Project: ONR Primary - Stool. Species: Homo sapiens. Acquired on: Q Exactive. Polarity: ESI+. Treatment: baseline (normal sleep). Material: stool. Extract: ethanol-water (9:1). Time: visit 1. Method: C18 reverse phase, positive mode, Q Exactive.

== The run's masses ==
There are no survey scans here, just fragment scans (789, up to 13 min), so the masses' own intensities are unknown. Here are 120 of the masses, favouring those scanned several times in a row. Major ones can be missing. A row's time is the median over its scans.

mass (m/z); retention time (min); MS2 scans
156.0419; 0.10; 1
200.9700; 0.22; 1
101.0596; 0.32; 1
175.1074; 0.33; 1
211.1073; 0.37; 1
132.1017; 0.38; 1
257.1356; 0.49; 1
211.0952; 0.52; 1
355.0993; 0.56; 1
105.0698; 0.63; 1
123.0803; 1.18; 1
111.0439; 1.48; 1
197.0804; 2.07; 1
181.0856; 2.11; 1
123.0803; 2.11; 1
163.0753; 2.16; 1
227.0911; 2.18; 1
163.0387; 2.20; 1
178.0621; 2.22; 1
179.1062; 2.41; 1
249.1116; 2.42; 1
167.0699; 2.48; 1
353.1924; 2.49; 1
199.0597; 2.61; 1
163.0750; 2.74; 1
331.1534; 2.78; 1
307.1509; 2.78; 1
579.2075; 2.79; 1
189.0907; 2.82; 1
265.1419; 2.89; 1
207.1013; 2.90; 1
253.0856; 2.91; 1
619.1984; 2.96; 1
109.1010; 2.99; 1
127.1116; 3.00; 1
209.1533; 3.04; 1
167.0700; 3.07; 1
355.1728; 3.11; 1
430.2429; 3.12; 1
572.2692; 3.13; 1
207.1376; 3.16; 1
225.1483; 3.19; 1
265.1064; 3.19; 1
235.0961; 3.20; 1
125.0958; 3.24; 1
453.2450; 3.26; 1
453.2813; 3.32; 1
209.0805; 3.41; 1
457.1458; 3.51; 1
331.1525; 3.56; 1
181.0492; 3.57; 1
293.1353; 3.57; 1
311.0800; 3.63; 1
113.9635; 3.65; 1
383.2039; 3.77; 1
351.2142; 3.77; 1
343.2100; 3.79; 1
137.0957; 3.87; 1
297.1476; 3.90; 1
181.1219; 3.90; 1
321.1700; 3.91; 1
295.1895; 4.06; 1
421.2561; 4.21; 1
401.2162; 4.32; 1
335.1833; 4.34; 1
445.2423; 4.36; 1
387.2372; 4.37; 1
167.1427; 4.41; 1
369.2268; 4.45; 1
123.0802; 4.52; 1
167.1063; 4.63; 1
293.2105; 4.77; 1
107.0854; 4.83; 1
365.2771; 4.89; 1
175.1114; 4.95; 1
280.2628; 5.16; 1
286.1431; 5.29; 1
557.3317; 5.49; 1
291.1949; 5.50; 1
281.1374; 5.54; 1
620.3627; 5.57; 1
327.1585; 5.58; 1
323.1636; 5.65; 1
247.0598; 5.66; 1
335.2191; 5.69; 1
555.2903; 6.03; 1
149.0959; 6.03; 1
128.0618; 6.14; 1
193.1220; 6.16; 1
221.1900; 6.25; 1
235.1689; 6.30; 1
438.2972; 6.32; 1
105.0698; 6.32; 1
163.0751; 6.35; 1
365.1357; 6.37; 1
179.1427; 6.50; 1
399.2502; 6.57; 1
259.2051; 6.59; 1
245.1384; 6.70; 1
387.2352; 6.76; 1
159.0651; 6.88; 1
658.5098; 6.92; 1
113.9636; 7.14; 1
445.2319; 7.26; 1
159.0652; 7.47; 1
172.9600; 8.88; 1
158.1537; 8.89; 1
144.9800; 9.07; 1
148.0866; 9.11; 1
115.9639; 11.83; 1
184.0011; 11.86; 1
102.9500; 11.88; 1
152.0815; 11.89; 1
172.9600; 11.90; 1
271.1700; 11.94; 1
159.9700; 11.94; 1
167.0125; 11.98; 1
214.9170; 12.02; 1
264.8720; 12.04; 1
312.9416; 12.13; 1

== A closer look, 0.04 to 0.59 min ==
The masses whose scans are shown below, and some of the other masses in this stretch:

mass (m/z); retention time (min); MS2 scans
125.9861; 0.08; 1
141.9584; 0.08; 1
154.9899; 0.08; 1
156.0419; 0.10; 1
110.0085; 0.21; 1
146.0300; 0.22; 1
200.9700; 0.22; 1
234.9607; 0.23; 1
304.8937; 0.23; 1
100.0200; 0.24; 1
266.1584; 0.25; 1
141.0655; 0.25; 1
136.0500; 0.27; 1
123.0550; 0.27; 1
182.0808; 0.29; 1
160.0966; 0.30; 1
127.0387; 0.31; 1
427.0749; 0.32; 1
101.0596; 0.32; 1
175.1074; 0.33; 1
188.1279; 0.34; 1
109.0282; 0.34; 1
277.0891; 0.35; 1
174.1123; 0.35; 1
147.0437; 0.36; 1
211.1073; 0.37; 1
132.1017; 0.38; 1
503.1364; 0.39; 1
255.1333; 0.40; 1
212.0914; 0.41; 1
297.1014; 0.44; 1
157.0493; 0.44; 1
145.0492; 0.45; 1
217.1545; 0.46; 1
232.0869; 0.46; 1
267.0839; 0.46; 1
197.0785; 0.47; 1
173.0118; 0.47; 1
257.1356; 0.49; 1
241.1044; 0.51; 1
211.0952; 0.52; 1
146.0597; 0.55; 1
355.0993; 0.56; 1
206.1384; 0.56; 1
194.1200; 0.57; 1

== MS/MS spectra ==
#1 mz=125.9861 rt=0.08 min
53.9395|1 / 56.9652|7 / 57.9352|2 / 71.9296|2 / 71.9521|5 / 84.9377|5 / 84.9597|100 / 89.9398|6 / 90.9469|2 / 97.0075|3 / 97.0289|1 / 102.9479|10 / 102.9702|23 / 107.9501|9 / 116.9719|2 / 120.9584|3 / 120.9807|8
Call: Reads as inorganic or metal-containing ion. Estimated probability 0.80.

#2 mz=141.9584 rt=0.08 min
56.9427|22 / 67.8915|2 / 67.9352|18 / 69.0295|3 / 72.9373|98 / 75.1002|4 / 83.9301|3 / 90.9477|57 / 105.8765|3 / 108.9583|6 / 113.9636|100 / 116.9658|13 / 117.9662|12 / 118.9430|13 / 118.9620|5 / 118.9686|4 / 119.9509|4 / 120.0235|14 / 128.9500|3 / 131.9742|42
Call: Reads as inorganic or metal-containing ion. Estimated probability 0.80.

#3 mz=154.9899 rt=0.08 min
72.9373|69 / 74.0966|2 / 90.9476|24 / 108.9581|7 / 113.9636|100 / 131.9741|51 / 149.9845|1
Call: Reads as inorganic or metal-containing ion. Estimated probability 0.80.

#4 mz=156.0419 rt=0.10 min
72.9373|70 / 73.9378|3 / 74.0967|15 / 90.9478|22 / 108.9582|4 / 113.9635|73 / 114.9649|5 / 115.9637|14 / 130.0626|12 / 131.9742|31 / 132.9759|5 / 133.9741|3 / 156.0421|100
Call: Reads as inorganic or metal-containing ion. A better scan would help confirm this. Estimated probability 0.78.

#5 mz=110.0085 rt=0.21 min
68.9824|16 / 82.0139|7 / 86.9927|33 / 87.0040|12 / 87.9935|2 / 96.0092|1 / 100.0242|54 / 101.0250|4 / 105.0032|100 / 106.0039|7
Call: Likely magnesium adduct ion: MgC3H4NO2+. Estimated probability 0.96.

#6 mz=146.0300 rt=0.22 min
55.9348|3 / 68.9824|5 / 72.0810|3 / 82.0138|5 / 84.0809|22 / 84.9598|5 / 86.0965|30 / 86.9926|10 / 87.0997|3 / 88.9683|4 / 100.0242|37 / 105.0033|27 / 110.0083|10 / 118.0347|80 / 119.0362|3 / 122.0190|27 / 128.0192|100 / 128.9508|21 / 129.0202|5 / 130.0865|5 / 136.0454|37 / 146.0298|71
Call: Likely magnesium adduct ion: MgC3H8NO4+. Estimated probability 0.95.

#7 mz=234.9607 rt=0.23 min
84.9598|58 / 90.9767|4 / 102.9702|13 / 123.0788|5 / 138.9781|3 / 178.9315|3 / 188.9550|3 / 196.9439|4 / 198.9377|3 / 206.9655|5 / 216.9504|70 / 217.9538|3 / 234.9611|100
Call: Reads as inorganic or metal-containing ion. Estimated probability 0.80.

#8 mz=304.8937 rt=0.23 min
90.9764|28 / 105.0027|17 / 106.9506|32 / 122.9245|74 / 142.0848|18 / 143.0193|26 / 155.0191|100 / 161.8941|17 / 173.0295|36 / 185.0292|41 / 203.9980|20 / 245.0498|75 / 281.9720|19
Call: Reads as inorganic or metal-containing ion. A better scan would help confirm this. Estimated probability 0.75.

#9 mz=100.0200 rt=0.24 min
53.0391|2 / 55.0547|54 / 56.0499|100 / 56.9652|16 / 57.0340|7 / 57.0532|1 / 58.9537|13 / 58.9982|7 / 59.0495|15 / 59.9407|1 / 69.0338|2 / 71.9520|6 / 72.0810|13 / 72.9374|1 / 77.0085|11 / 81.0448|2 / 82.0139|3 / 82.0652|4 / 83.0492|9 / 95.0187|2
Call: Unassigned.

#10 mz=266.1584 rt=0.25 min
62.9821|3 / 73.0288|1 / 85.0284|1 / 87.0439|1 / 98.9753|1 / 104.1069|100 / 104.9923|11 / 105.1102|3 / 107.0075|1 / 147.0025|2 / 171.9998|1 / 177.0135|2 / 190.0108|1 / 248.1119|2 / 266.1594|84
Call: Ion formula probably C11H24NO6+. A better scan would help confirm this. Estimated probability 0.69.
Candidates for C11H24NO6 [M]+, with the chance of each: 0.25 C[N+](C)(C)CCOC1OC(CO)C(O)C(O)C1O | 0.75 not listed
Peaks: 266.1594 = C11H24NO6+ (precursor) | 104.1069 = C5H14NO+

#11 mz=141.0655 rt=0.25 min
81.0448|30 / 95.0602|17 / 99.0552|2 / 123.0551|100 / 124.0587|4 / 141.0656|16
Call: Tentatively imidazole propionate, O=C(O)CCc1c[nH]cn1 (C6H8N2O2, [M+H]+). Estimated probability 0.53. Likely class: Azoles.
Candidates for C6H8N2O2 [M+H]+, with the chance of each: 0.53 imidazole propionate, O=C(O)CCc1c[nH]cn1 | 0.05 2-(1,2-dihydropyrazin-2-yl)acetic acid, O=C(O)CC1C=NC=CN1 | 0.42 not listed
Peaks: 141.0656 = C6H9N2O2+ (precursor) | 123.0551 = C6H7N2O+ (H2O lost) | 95.0602 = C5H7N2+ (CH2O2 lost) | 81.0448 = C4H5N2+ (C2H4O2 lost)

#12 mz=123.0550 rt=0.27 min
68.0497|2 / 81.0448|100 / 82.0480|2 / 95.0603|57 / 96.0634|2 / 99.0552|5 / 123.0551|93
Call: Comes out with scan 11, and the two masses fit one molecule, C6H8N2O2, as [M+H]+ there and [M+H-H2O]+ here. Likely imidazole propionate, O=C(O)CCc1c[nH]cn1 (C6H8N2O2, [M+H-H2O]+). Estimated probability 0.81. Likely class: Azoles.
Candidates for C6H8N2O2 [M+H-H2O]+, with the chance of each: 0.81 imidazole propionate, O=C(O)CCc1c[nH]cn1 | 0.19 not listed
Peaks: 123.0551 = C6H7N2O+ (precursor) | 95.0603 = C5H7N2+ (CO lost) | 81.0448 = C4H5N2+ (C2H2O lost)

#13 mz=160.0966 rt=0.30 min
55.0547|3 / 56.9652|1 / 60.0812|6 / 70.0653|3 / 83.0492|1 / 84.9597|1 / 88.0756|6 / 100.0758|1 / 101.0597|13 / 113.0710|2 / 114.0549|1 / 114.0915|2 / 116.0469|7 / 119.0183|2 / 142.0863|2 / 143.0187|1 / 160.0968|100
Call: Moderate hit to C2:0 N-Acyl 5-aminovaleric acid, CC(=O)NCCCCC(=O)O; C7H13NO3 as [M+H]+. The formula is firmer than the structure. Belongs to Lipids and lipid-like molecules > Fatty Acyls.
Peaks: 160.0968 = C7H14NO3+ (precursor) | 114.0915 = C6H12NO+ (CH2O2 lost) | 101.0597 = C5H9O2+ (C2H5NO lost) | 100.0758 = C5H10NO+ (C2H4O2 lost) | 88.0756 = C4H10NO+ (C3H4O2 lost) | 83.0492 = C5H7O+ (C2H7NO2 lost) | 70.0653 = C4H8N+ (C3H6O3 lost) | 60.0812 = C3H10N+ | 55.0547 = C4H7+

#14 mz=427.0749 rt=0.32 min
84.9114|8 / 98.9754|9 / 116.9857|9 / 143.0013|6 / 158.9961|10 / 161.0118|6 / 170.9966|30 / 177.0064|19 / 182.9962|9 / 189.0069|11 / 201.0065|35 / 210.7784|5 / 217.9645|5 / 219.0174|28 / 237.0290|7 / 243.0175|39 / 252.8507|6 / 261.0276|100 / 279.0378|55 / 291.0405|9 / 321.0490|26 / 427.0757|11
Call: Reads as metal adduct ion. Estimated probability 0.58.

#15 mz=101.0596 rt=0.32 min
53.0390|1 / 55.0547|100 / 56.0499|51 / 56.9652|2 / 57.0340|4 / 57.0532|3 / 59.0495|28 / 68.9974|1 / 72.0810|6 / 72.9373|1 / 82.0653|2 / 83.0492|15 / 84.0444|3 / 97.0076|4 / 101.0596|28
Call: Likely formula C5H8O2 ([M+H]+, ion C5H9O2+). Estimated probability 0.98.
Candidates for C5H8O2 [M+H]+, with the chance of each: 0.25 5-valerolactone, O=C1CCCCO1 | 0.05 4-pentenoic acid, C=CCCC(=O)O | 0.05 Gamma-Valerolactone, CC1CCC(=O)O1 | 0.03 Glutaraldehyde, O=CCCCC=O | 0.62 not listed
Peaks: 101.0596 = C5H9O2+ (precursor) | 83.0492 = C5H7O+ (H2O lost) | 59.0495 = C3H7O+ (C2H2O lost) | 55.0547 = C4H7+ (CH2O2 lost)

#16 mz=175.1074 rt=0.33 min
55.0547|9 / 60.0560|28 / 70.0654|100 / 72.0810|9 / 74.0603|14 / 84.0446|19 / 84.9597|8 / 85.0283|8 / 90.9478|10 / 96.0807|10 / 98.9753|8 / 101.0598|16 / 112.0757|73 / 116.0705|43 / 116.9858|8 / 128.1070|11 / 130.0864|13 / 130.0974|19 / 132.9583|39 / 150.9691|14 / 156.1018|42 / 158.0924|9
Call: Likely formula C7H14N2O3 ([M+H]+, ion C7H15N2O3+). Estimated probability 0.91. Likely class: Carboxylic acids and derivatives.
Peaks: 130.0864 = C6H12NO2+ (CH3NO lost) | 116.0705 = C5H10NO2+ (C2H5NO lost) | 112.0757 = C6H10NO+ (CH5NO2 lost) | 101.0598 = C5H9O2+ (C2H6N2O lost) | 96.0807 = C6H10N+ (CH5NO3 lost) | 85.0283 = C4H5O2+ (C3H10N2O lost) | 84.0446 = C4H6NO+ (C3H9NO2 lost) | 74.0603 = C3H8NO+ | 72.0810 = C4H10N+ | 70.0654 = C4H8N+ | 55.0547 = C4H7+

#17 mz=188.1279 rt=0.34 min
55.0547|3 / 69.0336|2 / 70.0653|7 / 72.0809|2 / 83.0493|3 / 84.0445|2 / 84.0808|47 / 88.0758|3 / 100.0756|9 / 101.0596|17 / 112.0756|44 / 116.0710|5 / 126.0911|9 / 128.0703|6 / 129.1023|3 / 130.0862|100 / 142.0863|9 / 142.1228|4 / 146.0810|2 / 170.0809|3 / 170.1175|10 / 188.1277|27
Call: Likely formula C9H17NO3 ([M+H]+, ion C9H18NO3+). Estimated probability 0.88.
Peaks: 188.1277 = C9H18NO3+ (precursor) | 170.1175 = C9H16NO2+ (H2O lost) | 142.0863 = C7H12NO2+ (C2H6O lost) | 130.0862 = C6H12NO2+ (C3H6O lost) | 128.0703 = C6H10NO2+ (C3H8O lost) | 126.0911 = C7H12NO+ (C2H6O2 lost) | 116.0710 = C5H10NO2+ (C4H8O lost) | 112.0756 = C6H10NO+ (C3H8O2 lost) | 101.0596 = C5H9O2+ (C4H9NO lost) | 100.0756 = C5H10NO+ (C4H8O2 lost) | 84.0808 = C5H10N+ | 70.0653 = C4H8N+

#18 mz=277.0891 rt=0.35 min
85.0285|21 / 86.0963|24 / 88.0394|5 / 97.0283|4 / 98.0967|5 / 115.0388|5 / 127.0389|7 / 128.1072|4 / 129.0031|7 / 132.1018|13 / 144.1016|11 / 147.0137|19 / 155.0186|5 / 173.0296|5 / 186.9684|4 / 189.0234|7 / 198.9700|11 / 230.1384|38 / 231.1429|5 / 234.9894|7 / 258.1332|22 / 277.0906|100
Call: By mass alone: 127.0389 C6H7O3+, 115.0388 C5H7O3+, 98.0967 C6H12N+, 97.0283 C5H5O2+, 88.0394 C3H6NO2+, 86.0963 C5H12N+, 85.0285 C4H5O2+. Commonly read as 86.0963 (leucine or isoleucine immonium), though other structures fit.

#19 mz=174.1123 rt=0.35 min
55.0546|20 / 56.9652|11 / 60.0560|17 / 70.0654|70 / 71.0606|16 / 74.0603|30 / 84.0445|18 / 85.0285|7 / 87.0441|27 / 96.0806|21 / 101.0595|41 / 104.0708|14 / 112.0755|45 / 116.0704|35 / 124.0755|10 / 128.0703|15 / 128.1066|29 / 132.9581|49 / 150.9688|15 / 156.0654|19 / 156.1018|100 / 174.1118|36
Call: Likely formula C8H15NO3 ([M+H]+, ion C8H16NO3+). Estimated probability 0.76.
Peaks: 174.1118 = C8H16NO3+ (precursor) | 156.1018 = C8H14NO2+ (H2O lost) | 128.1066 = C7H14NO+ (CH2O2 lost) | 128.0703 = C6H10NO2+ (C2H6O lost) | 124.0755 = C7H10NO+ | 116.0704 = C5H10NO2+ (C3H6O lost) | 112.0755 = C6H10NO+ (C2H6O2 lost) | 104.0708 = C4H10NO2+ (C4H6O lost) | 101.0595 = C5H9O2+ (C3H7NO lost) | 96.0806 = C6H10N+ (C2H6O3 lost) | 87.0441 = C4H7O2+ (C4H9NO lost) | 85.0285 = C4H5O2+ (C4H11NO lost) | 84.0445 = C4H6NO+ (C4H10O2 lost) | 74.0603 = C3H8NO+ | 70.0654 = C4H8N+ | 55.0546 = C4H7+

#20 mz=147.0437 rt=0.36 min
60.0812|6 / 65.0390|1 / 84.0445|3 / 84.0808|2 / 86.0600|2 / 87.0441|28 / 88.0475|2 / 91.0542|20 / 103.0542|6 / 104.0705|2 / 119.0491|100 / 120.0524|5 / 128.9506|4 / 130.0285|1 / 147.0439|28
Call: Ion formula C9H7O2+; adduct and structure open. Estimated probability 1.00.
Peaks: 147.0439 = C9H7O2+ (precursor) | 119.0491 = C8H7O+ (CO lost) | 103.0542 = C8H7+ (CO2 lost) | 91.0542 = C7H7+ (C2O2 lost)

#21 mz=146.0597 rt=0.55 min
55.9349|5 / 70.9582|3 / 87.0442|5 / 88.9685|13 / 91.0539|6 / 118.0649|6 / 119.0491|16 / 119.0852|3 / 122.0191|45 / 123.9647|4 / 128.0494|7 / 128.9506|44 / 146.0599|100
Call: Ion formula C9H8NO+; adduct and structure open.

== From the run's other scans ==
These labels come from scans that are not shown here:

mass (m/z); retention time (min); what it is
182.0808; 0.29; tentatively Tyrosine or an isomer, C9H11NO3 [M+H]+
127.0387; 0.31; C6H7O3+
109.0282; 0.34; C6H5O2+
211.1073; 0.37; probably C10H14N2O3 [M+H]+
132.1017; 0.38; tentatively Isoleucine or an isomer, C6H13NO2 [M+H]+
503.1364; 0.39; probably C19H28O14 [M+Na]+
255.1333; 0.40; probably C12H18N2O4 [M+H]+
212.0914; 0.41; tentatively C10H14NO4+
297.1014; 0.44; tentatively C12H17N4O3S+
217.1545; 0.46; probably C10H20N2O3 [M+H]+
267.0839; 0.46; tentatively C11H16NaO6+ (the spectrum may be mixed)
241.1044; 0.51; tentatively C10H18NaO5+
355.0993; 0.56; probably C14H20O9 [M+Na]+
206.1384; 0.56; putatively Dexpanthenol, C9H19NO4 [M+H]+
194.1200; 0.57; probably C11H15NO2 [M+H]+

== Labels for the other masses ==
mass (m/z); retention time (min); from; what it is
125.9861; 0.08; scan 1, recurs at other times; probably an inorganic or metal-containing ion (perhaps background, or a peak's tail)
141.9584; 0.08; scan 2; probably an inorganic or metal-containing ion
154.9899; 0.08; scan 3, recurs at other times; probably an inorganic or metal-containing ion (perhaps background, or a peak's tail)
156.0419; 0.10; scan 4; probably an inorganic or metal-containing ion
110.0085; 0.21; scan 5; probably a magnesium adduct ion
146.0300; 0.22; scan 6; probably a magnesium adduct ion
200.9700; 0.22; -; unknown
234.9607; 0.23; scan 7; probably an inorganic or metal-containing ion
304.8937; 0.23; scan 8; probably an inorganic or metal-containing ion
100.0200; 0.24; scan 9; unknown
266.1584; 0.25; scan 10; tentatively C11H24NO6+
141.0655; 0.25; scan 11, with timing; probably [M+H]+ of the molecule that gives 123.0550 (likely imidazole propionate)
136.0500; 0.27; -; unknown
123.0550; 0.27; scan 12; likely imidazole propionate, C6H8N2O2 [M+H-H2O]+
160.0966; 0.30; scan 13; tentatively C2:0 N-Acyl 5-aminovaleric acid or an isomer, C7H13NO3 [M+H]+
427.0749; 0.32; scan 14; probably a metal adduct ion
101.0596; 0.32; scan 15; probably C5H8O2 [M+H]+
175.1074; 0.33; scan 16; probably C7H14N2O3 [M+H]+
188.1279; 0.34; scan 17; probably C9H17NO3 [M+H]+
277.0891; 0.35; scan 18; unknown
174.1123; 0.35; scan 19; probably C8H15NO3 [M+H]+
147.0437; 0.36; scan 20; C9H7O2+
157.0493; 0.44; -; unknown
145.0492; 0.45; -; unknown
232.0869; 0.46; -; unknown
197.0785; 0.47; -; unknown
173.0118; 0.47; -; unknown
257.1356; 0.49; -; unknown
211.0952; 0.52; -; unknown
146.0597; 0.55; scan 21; probably C9H8NO+

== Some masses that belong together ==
- At 0.27 min, 2 masses probably come from one molecule, likely imidazole propionate (C6H8N2O2): 123.0550 [M+H-H2O]+ and 141.0655 [M+H]+.